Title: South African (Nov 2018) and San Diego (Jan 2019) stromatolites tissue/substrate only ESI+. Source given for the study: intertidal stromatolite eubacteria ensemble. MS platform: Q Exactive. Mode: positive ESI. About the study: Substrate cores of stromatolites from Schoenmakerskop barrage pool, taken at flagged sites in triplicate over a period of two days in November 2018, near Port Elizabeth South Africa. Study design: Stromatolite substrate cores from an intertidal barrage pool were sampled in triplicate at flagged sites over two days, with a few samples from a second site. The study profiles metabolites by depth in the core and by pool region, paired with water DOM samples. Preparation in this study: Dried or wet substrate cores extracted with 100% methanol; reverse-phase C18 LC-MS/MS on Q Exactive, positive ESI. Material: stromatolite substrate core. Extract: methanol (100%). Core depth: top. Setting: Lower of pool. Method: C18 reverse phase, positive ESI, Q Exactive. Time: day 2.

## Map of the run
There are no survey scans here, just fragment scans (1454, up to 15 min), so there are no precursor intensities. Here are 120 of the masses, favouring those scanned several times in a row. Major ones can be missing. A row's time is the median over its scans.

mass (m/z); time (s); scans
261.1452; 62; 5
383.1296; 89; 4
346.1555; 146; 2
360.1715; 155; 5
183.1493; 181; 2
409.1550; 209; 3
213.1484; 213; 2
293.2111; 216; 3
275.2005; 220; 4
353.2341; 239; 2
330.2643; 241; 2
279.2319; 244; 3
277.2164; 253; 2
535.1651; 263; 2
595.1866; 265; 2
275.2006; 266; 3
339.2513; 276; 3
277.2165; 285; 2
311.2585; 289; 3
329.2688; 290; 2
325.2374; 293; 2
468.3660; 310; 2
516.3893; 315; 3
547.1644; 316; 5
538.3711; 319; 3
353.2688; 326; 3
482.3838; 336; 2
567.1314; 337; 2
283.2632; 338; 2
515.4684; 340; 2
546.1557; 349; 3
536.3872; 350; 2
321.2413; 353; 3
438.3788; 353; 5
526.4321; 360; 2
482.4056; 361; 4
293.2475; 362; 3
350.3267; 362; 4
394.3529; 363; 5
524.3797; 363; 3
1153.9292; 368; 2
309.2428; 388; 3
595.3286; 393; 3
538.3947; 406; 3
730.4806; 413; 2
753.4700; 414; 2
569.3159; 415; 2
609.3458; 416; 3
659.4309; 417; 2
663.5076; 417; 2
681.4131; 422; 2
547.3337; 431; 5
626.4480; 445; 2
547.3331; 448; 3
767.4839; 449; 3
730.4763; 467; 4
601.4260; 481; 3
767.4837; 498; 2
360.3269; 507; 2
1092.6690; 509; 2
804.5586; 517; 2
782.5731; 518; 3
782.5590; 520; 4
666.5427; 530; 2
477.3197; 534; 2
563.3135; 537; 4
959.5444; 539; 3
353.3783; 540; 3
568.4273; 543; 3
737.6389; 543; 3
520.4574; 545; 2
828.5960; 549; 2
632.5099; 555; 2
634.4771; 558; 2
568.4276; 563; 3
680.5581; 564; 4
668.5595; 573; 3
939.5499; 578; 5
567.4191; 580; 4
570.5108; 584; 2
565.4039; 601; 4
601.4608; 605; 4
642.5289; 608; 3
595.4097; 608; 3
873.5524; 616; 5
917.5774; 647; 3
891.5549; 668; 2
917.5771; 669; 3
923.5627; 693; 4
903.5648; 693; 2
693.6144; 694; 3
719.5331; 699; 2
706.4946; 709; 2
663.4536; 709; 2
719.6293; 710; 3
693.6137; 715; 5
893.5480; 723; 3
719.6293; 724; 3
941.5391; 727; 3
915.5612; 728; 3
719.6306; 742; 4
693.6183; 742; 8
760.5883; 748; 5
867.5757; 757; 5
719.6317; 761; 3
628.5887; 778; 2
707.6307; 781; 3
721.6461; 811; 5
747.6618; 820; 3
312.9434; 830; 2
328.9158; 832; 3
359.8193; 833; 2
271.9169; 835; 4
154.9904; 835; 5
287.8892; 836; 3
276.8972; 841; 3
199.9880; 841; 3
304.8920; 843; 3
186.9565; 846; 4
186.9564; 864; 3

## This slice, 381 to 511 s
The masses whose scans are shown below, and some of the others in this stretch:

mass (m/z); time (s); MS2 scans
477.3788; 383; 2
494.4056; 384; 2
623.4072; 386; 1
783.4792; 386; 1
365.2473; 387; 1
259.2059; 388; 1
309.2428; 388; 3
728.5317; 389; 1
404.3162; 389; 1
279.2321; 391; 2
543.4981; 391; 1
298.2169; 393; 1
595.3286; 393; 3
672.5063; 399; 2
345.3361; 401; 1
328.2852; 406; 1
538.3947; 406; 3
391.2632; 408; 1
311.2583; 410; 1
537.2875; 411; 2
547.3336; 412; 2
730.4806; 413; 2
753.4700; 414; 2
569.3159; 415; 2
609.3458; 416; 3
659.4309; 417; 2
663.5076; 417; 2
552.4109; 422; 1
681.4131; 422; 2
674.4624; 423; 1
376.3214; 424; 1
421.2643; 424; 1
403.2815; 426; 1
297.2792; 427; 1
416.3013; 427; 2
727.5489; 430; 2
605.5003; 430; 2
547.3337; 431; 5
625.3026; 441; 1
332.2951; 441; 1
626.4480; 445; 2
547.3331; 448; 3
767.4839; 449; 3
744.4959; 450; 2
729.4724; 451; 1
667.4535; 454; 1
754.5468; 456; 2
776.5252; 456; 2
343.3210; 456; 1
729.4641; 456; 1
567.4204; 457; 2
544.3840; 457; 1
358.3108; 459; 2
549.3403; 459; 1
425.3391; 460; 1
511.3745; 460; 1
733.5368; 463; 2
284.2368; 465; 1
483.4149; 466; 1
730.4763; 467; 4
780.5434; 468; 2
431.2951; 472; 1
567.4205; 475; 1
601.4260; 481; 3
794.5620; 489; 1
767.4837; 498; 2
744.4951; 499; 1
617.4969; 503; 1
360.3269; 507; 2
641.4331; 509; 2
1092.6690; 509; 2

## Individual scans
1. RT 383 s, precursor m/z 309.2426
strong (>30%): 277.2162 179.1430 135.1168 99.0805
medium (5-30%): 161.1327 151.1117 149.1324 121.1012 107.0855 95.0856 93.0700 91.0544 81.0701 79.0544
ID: The ion is C19H33O3+. Possibly formed in the source. Estimated probability 1.00.
Peak formulas, by exact mass: 79.0544 = C6H7+ | 81.0701 = C6H9+ | 91.0544 = C7H7+ | 93.0700 = C7H9+ | 95.0856 = C7H11+ | 99.0805 = C6H11O+ | 107.0855 = C8H11+ | 121.1012 = C9H13+ | 135.1168 = C10H15+ | 149.1324 = C11H17+ | 151.1117 = C10H15O+ | 161.1327 = C12H17+ | 179.1430 = C12H19O+ | 277.2162 = C18H29O2+ (CH4O lost)

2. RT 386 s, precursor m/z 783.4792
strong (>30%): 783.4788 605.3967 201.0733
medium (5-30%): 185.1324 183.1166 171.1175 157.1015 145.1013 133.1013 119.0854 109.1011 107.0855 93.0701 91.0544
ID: Likely formula C47H68O8 ([M+Na]+, ion C47H68NaO8+). Estimated probability 0.82.
Peak formulas, by exact mass: 91.0544 = C7H7+ | 93.0701 = C7H9+ | 107.0855 = C8H11+ | 109.1011 = C8H13+ | 119.0854 = C9H11+ | 133.1013 = C10H13+ | 145.1013 = C11H13+ | 157.1015 = C12H13+ | 171.1175 = C13H15+ | 183.1166 = C14H15+ | 185.1324 = C14H17+ | 201.0733 = C7H14NaO5+ | 605.3967 = C40H54NaO3+ | 783.4788 = C47H68NaO8+ (precursor)

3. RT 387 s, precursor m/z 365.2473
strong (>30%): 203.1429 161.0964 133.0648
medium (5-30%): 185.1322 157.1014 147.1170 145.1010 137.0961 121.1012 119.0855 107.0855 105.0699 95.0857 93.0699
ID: Likely formula C25H32O2 ([M+H]+, ion C25H33O2+). Estimated probability 0.98. Class: Prenol lipids.
Peak formulas, by exact mass: 93.0699 = C7H9+ | 95.0857 = C7H11+ | 105.0699 = C8H9+ | 107.0855 = C8H11+ | 119.0855 = C9H11+ | 121.1012 = C9H13+ | 133.0648 = C9H9O+ | 137.0961 = C9H13O+ | 145.1010 = C11H13+ | 147.1170 = C11H15+ | 157.1014 = C12H13+ | 161.0964 = C11H13O+ | 185.1322 = C14H17+ | 203.1429 = C14H19O+
Candidates for C25H32O2 [M+H]+, with the chance of each: CC(C=O)=CC=CC=C(C)C=CC=C(C)C=CC1=C(C)C(=O)CCC1(C)C (in silico) 9% | CC(C=CC1=C(O)CCCC1(C)C)=CC=CC(C)=Cc1ccc(O)c(C)c1 4% | none of these 87%

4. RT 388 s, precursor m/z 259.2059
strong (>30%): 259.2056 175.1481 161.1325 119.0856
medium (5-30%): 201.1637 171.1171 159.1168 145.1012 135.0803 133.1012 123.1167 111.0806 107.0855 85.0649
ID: The ion is C18H27O+. Estimated probability 1.00.
Peak formulas, by exact mass: 85.0649 = C5H9O+ | 107.0855 = C8H11+ | 111.0806 = C7H11O+ | 119.0856 = C9H11+ | 123.1167 = C9H15+ | 133.1012 = C10H13+ | 135.0803 = C9H11O+ | 145.1012 = C11H13+ | 159.1168 = C12H15+ | 161.1325 = C12H17+ (C6H10O lost) | 171.1171 = C13H15+ (C5H12O lost) | 175.1481 = C13H19+ (C5H8O lost) | 201.1637 = C15H21+ (C3H6O lost) | 259.2056 = C18H27O+ (precursor)

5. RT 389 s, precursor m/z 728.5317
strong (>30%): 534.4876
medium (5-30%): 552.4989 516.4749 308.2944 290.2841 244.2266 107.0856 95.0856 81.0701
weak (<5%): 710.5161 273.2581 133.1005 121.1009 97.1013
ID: Losses from the precursor: C6H8O6 to 552.4989. Candidate ion formulas, none certain: C40H74NO10+, score 0.78. Under C40H74NO10+: assigned product ions: 552.4989 C34H66NO4+, 534.4876 C34H64NO3+, 308.2944 C20H38NO+, 290.2841 C20H36N+, 273.2581 C20H33+, 244.2266 C14H30NO2+, 133.1005 C10H13+, 121.1009 C9H13+, 107.0856 C8H11+, 95.0856 C7H11+, 81.0701 C6H9+.

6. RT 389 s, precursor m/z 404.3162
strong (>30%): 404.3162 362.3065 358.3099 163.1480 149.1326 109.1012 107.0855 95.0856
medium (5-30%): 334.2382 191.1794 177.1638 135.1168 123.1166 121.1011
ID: Likely formula C25H41NO3 ([M+H]+, ion C25H42NO3+). Estimated probability 0.90. Class: Prenol lipids.
Peak formulas, by exact mass: 95.0856 = C7H11+ | 107.0855 = C8H11+ | 109.1012 = C8H13+ | 121.1011 = C9H13+ | 123.1166 = C9H15+ | 135.1168 = C10H15+ | 149.1326 = C11H17+ | 163.1480 = C12H19+ | 177.1638 = C13H21+ | 191.1794 = C14H23+ | 334.2382 = C20H32NO3+ (C5H10 lost) | 358.3099 = C24H40NO+ (CH2O2 lost) | 362.3065 = C23H40NO2+ (C2H2O lost) | 404.3162 = C25H42NO3+ (precursor)

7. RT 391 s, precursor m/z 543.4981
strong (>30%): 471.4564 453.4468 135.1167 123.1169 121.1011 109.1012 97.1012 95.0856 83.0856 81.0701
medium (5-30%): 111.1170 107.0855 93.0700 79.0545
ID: Likely formula C33H66O5 ([M+H]+, ion C33H67O5+). Estimated probability 0.99.
Peak formulas, by exact mass: 79.0545 = C6H7+ | 81.0701 = C6H9+ | 83.0856 = C6H11+ | 93.0700 = C7H9+ | 95.0856 = C7H11+ | 97.1012 = C7H13+ | 107.0855 = C8H11+ | 109.1012 = C8H13+ | 111.1170 = C8H15+ | 121.1011 = C9H13+ | 123.1169 = C9H15+ | 135.1167 = C10H15+ | 453.4468 = C33H57+ | 471.4564 = C33H59O+
Candidates for C33H66O5 [M+H]+, with the chance of each: 2-[2,2,3,3-tetrakis(2-hydroxyethyl)cyclotricosyl]ethanol, OCCC1CCCCCCCCCCCCCCCCCCCCC(CCO)(CCO)C1(CCO)CCO 20% | cyclotritriacontane-1,1,2,2,3-pentol, OC1CCCCCCCCCCCCCCCCCCCCCCCCCCCCCCC(O)(O)C1(O)O 10% | [2,2,3,3-tetrakis(hydroxymethyl)cyclooctacosyl]methanol, OCC1CCCCCCCCCCCCCCCCCCCCCCCCCC(CO)(CO)C1(CO)CO 7% | none of these 63%

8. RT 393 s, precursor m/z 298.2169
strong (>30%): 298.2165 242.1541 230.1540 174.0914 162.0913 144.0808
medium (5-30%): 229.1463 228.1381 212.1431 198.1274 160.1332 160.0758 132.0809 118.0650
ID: Likely formula C20H27NO ([M+H]+, ion C20H28NO+). Estimated probability 0.86.
Peak formulas, by exact mass: 118.0650 = C8H8N+ | 132.0809 = C9H10N+ | 144.0808 = C10H10N+ | 160.0758 = C10H10NO+ | 162.0913 = C10H12NO+ | 174.0914 = C11H12NO+ | 198.1274 = C14H16N+ | 212.1431 = C15H18N+ (C5H10O lost) | 228.1381 = C15H18NO+ (C5H10 lost) | 229.1463 = C15H19NO+• | 230.1540 = C15H20NO+ (C5H8 lost) | 242.1541 = C16H20NO+ (C4H8 lost) | 298.2165 = C20H28NO+ (precursor)

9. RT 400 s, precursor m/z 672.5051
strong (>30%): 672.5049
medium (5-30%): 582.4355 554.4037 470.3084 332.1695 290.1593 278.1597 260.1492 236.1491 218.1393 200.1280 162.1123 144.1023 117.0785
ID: Candidate ion formulas, none certain: C37H70NO9+, score 0.68. Under C37H70NO9+: fragment formulas: 582.4355 C33H60NO7+, 554.4037 C31H56NO7+, 332.1695 C15H26NO7+, 290.1593 C13H24NO6+, 278.1597 C12H24NO6+, 260.1492 C12H22NO5+, 236.1491 C10H22NO5+, 218.1393 C10H20NO4+, 200.1280 C10H18NO3+, 162.1123 C7H16NO3+.

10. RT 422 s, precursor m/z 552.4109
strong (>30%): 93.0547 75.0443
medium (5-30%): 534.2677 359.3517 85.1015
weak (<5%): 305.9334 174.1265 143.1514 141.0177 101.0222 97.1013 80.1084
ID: Candidate ion formulas, none certain: C28H58NO9+, score 0.81. Under C28H58NO9+: fragment formulas: 359.3517 C22H47O3+, 141.0177 C6H5O4+, 93.0547 C3H9O3+, 85.1015 C6H13+, 75.0443 C3H7O2+.

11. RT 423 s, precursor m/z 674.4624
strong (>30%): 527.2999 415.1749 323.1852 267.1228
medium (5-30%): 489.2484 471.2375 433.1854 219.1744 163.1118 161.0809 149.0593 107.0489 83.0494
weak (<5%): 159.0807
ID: [M+NH4]+ of C39H60O8, probably CC(C)(C)c1cc(CCC(=O)OCC(CO)(CO)COC(=O)CCc2cc(C(C)(C)C)c(O)c(C(C)(C)C)c2)cc(C(C)(C)C)c1O. Estimated probability 0.77. Class: Benzene and substituted derivatives.
Peak formulas, by exact mass: 83.0494 = C5H7O+ | 107.0489 = C7H7O+ hydroxybenzyl | 149.0593 = C9H9O2+ | 161.0809 = C7H13O4+ | 163.1118 = C11H15O+ | 219.1744 = C15H23O+ (*Cc1cc(C(C)(C)C)c(O)c(C(C)(C)C)c1) | 267.1228 = C14H19O5+ | 323.1852 = C18H27O5+ | 433.1854 = C23H29O8+ | 489.2484 = C27H37O8+
Candidates for C39H60O8 [M+NH4]+, with the chance of each: CC(C)(C)c1cc(CCC(=O)OCC(CO)(CO)COC(=O)CCc2cc(C(C)(C)C)c(O)c(C(C)(C)C)c2)cc(C(C)(C)C)c1O 77% | none of these 23%

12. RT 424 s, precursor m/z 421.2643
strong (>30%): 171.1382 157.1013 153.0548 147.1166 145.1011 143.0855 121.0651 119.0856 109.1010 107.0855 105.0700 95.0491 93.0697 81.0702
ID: Small ions: 171.1382 C10H19O2+, 157.1013 C12H13+, 153.0548 C8H9O3+, 147.1166 C11H15+, 145.1011 C11H13+, 143.0855 C11H11+, 121.0651 C8H9O+, 119.0856 C9H11+, 109.1010 C8H13+, 107.0855 C8H11+, 105.0700 C8H9+, 95.0491 C6H7O+, 93.0697 C7H9+, 81.0702 C6H9+.

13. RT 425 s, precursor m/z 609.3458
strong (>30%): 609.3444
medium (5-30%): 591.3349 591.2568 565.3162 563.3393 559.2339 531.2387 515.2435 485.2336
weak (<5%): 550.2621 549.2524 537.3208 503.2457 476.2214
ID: Losses from the precursor: H2O to 591.3349, CH2O2 to 563.3393.

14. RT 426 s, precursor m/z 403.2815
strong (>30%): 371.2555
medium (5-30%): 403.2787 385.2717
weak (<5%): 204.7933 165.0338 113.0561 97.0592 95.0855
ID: Losses from the precursor: H2O to 385.2717, CH4O to 371.2555. Candidate ion formulas, none certain: C23H40NaO4+, score 0.28.

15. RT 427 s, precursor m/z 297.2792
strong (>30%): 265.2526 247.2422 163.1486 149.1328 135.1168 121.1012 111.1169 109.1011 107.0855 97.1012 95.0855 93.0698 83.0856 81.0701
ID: Likely formula C19H36O2 ([M+H]+, ion C19H37O2+). Estimated probability 0.84. Class: Fatty Acyls.
Peak formulas, by exact mass: 81.0701 = C6H9+ | 83.0856 = C6H11+ | 93.0698 = C7H9+ | 95.0855 = C7H11+ | 97.1012 = C7H13+ | 107.0855 = C8H11+ | 109.1011 = C8H13+ | 111.1169 = C8H15+ | 121.1012 = C9H13+ | 135.1168 = C10H15+ | 149.1328 = C11H17+ | 163.1486 = C12H19+ | 247.2422 = C18H31+ | 265.2526 = C18H33O+ (CH4O lost)

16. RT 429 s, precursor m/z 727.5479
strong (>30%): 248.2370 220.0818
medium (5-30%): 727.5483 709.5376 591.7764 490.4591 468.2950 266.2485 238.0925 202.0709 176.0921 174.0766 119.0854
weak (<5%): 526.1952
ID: Losses from the precursor: H2O to 709.5376. Small ions: 119.0854 C9H11+.

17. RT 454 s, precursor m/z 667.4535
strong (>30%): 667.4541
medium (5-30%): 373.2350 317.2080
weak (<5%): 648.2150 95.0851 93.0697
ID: Best ion formula, uncertain: C39H64NaO7+. Estimated probability 0.59.
Peak formulas, by exact mass: 93.0697 = C7H9+ | 95.0851 = C7H11+ | 317.2080 = C18H30NaO3+ | 373.2350 = C21H34NaO4+ | 667.4541 = C39H64NaO7+ (precursor)
Candidates for C39H64O7 [M+Na]+, with the chance of each: DG(9D3/9D3/0:0), CCCc1oc(CCCCCCCCC(=O)OCC(CO)OC(=O)CCCCCCCCc2oc(CCC)c(C)c2C)c(C)c1C 35% | none of these 65%

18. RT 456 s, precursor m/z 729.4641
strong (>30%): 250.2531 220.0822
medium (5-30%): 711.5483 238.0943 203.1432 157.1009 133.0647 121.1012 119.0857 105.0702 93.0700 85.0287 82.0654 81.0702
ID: Best ion formula, uncertain: C46H63O7+. What was isolated is the M+2 isotope of that ion.

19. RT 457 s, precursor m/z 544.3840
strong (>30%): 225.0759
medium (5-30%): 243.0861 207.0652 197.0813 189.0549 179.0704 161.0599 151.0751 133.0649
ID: Likely formula C29H50O8 ([M+NH4]+, ion C29H54NO8+). This ion alone may not settle the call. Estimated probability 0.87.
Peak formulas, by exact mass: 133.0649 = C9H9O+ | 151.0751 = C9H11O2+ | 161.0599 = C10H9O2+ | 179.0704 = C10H11O3+ | 189.0549 = C11H9O3+ | 197.0813 = C10H13O4+ | 207.0652 = C11H11O4+ | 225.0759 = C11H13O5+ | 243.0861 = C11H15O6+

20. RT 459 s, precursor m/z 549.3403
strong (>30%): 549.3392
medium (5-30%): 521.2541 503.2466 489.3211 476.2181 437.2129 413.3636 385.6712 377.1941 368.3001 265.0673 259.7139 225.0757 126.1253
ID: Elutes with scan 19, and together they fit one molecule, C29H50O8, as [M+NH4]+ there and [M+Na]+ here. So this ion is probably C29H50NaO8+.

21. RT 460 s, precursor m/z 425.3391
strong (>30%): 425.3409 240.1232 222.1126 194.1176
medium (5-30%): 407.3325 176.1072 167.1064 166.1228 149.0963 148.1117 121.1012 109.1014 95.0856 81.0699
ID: Likely formula C24H41NO4 ([M+NH4]+, ion C24H45N2O4+). Estimated probability 0.89.
Peak formulas, by exact mass: 81.0699 = C6H9+ | 95.0856 = C7H11+ | 109.1014 = C8H13+ | 121.1012 = C9H13+ | 148.1117 = C10H14N+ | 149.0963 = C10H13O+ | 166.1228 = C10H16NO+ | 167.1064 = C10H15O2+ | 176.1072 = C11H14NO+ | 194.1176 = C11H16NO2+ | 222.1126 = C12H16NO3+ | 240.1232 = C12H18NO4+ | 425.3409 = C24H45N2O4+ (precursor)

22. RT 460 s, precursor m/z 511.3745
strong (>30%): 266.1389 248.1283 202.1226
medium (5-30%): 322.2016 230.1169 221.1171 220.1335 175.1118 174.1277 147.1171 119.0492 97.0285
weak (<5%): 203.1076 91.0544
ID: Candidate ion formulas, none certain: C28H51N2O6+, score 0.76. Under C28H51N2O6+: fragment formulas: 322.2016 C18H28NO4+, 266.1389 C14H20NO4+, 248.1283 C14H18NO3+, 230.1169 C14H16NO2+, 221.1171 C13H17O3+, 220.1335 C13H18NO2+, 203.1076 C13H15O2+, 202.1226 C13H16NO+, 175.1118 C12H15O+, 174.1277 C12H16N+, 147.1171 C11H15+, 119.0492 C8H7O+, 97.0285 C5H5O2+.

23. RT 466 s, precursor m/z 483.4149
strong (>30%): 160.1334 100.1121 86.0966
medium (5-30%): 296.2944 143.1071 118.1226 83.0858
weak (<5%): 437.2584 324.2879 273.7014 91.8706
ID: Candidate ion formulas, none certain: C28H55N2O4+, score 0.77. If right, neutral C28H54N2O4, [M+H]+. Under C28H55N2O4+: assigned ions: 296.2944 C19H38NO+, 160.1334 C8H18NO2+, 143.1071 C8H15O2+, 118.1226 C6H16NO+, 100.1121 C6H14N+, 86.0966 C5H12N+, 83.0858 C6H11+.

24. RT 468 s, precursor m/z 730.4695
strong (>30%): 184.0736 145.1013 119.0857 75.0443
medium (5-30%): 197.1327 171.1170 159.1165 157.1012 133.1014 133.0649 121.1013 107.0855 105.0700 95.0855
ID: Small ions: 171.1170 C13H15+, 159.1165 C12H15+, 157.1012 C12H13+, 145.1013 C11H13+, 133.1014 C10H13+, 121.1013 C9H13+, 119.0857 C9H11+, 107.0855 C8H11+, 105.0700 C8H9+, 95.0855 C7H11+, 75.0443 C3H7O2+. Candidate ion formulas, none certain: C45H64NO7+, score 0.36.

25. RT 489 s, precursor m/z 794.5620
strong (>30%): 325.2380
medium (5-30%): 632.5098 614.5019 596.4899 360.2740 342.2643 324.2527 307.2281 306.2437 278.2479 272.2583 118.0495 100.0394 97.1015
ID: Losses from the precursor: C6H10O5 to 632.5098. Small ions: 118.0495 C4H8NO3+, 100.0394 C4H6NO2+, 97.1015 C7H13+.

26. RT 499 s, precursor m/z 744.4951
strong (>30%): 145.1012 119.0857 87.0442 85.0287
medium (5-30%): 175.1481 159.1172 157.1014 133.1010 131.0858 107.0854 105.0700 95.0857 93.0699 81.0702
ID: Small ions: 159.1172 C12H15+, 157.1014 C12H13+, 145.1012 C11H13+, 133.1010 C10H13+, 131.0858 C10H11+, 119.0857 C9H11+, 107.0854 C8H11+, 105.0700 C8H9+, 95.0857 C7H11+, 93.0699 C7H9+, 87.0442 C4H7O2+, 85.0287 C4H5O2+, 81.0702 C6H9+. Candidate ion formulas, none certain: C43H71NO7P+, score 0.19.

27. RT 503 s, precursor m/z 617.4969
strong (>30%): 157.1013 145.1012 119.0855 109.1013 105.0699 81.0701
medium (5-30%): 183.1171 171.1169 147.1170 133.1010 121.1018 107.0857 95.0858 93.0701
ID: Small ions: 171.1169 C13H15+, 157.1013 C12H13+, 147.1170 C11H15+, 145.1012 C11H13+, 133.1010 C10H13+, 121.1018 C9H13+, 119.0855 C9H11+, 109.1013 C8H13+, 107.0857 C8H11+, 105.0699 C8H9+, 95.0858 C7H11+, 93.0701 C7H9+, 81.0701 C6H9+. Candidate ion formulas, none certain: C35H69O8+, score 0.34.

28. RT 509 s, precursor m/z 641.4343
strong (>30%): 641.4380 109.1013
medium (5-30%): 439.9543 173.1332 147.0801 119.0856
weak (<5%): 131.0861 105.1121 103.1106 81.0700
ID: Small ions: 173.1332 C13H17+, 131.0861 C10H11+, 119.0856 C9H11+, 109.1013 C8H13+, 81.0700 C6H9+.

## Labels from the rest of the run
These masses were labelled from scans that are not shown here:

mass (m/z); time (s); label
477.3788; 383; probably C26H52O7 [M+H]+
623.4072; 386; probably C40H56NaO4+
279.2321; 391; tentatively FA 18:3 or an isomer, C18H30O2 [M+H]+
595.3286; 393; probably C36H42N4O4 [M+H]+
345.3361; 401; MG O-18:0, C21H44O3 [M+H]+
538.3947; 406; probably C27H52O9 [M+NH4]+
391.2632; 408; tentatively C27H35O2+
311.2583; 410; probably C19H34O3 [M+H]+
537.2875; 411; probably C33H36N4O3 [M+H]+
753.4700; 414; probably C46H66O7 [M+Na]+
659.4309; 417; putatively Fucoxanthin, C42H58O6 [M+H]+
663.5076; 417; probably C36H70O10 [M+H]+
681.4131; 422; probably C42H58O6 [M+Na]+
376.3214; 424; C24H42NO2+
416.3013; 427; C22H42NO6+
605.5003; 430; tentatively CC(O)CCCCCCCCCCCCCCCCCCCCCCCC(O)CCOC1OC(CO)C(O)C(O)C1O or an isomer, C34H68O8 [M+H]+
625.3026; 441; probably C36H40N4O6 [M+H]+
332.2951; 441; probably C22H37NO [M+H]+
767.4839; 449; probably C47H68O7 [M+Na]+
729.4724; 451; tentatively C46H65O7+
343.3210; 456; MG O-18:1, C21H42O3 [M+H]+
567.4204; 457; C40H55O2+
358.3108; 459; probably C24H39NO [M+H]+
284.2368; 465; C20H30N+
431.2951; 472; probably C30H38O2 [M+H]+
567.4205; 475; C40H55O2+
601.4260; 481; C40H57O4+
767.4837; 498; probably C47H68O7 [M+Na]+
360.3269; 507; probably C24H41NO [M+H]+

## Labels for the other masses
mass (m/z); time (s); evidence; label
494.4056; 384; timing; probably [M+NH4]+ of the molecule that gives 477.3788 (C26H52O7)
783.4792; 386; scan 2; probably C47H68O8 [M+Na]+
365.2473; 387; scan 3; probably C25H32O2 [M+H]+
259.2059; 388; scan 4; C18H27O+
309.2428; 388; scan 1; C19H33O3+
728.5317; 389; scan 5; unassigned
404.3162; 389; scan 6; probably C25H41NO3 [M+H]+
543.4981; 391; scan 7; probably C33H66O5 [M+H]+
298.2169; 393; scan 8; probably C20H27NO [M+H]+
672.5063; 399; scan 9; unassigned
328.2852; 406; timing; probably [M+NH4]+ of the molecule that gives 311.2583 (C19H34O3)
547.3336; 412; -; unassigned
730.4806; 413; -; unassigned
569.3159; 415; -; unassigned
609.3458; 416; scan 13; unassigned
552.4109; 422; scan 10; unassigned
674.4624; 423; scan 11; likely CC(C)(C)c1cc(CCC(=O)OCC(CO)(CO)COC(=O)CCc2cc(C(C)(C)C)c(O)c(C(C)(C)C)c2)cc(C(C)(C)C)c1O, C39H60O8 [M+NH4]+, usually a lab contaminant
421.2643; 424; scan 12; unassigned
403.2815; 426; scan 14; unassigned
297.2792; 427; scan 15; probably C19H36O2 [M+H]+
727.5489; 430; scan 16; unassigned
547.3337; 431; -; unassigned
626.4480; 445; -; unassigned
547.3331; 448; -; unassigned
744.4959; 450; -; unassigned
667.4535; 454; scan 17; tentatively C39H64NaO7+
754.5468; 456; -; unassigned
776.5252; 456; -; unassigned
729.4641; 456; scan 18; perhaps an isotope peak of C46H63O7+
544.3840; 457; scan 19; probably C29H50O8 [M+NH4]+
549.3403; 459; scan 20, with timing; probably [M+Na]+ of the molecule that gives 544.3840 (C29H50O8)
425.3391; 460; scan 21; probably C24H41NO4 [M+NH4]+
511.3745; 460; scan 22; unassigned
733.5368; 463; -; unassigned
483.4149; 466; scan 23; unassigned
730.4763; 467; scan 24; unassigned
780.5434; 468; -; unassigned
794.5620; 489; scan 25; unassigned
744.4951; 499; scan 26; unassigned
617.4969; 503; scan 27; unassigned
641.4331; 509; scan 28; unassigned
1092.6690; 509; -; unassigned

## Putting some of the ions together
- At 383 s, 2 masses probably come from one molecule, C26H52O7: 477.3788 [M+H]+ and 494.4056 [M+NH4]+.
- At 410 s, 2 masses probably come from one molecule, C19H34O3: 311.2583 [M+H]+ and 328.2852 [M+NH4]+.
- At 457 s, 2 masses probably come from one molecule, C29H50O8: 544.3840 [M+NH4]+ and 549.3403 [M+Na]+.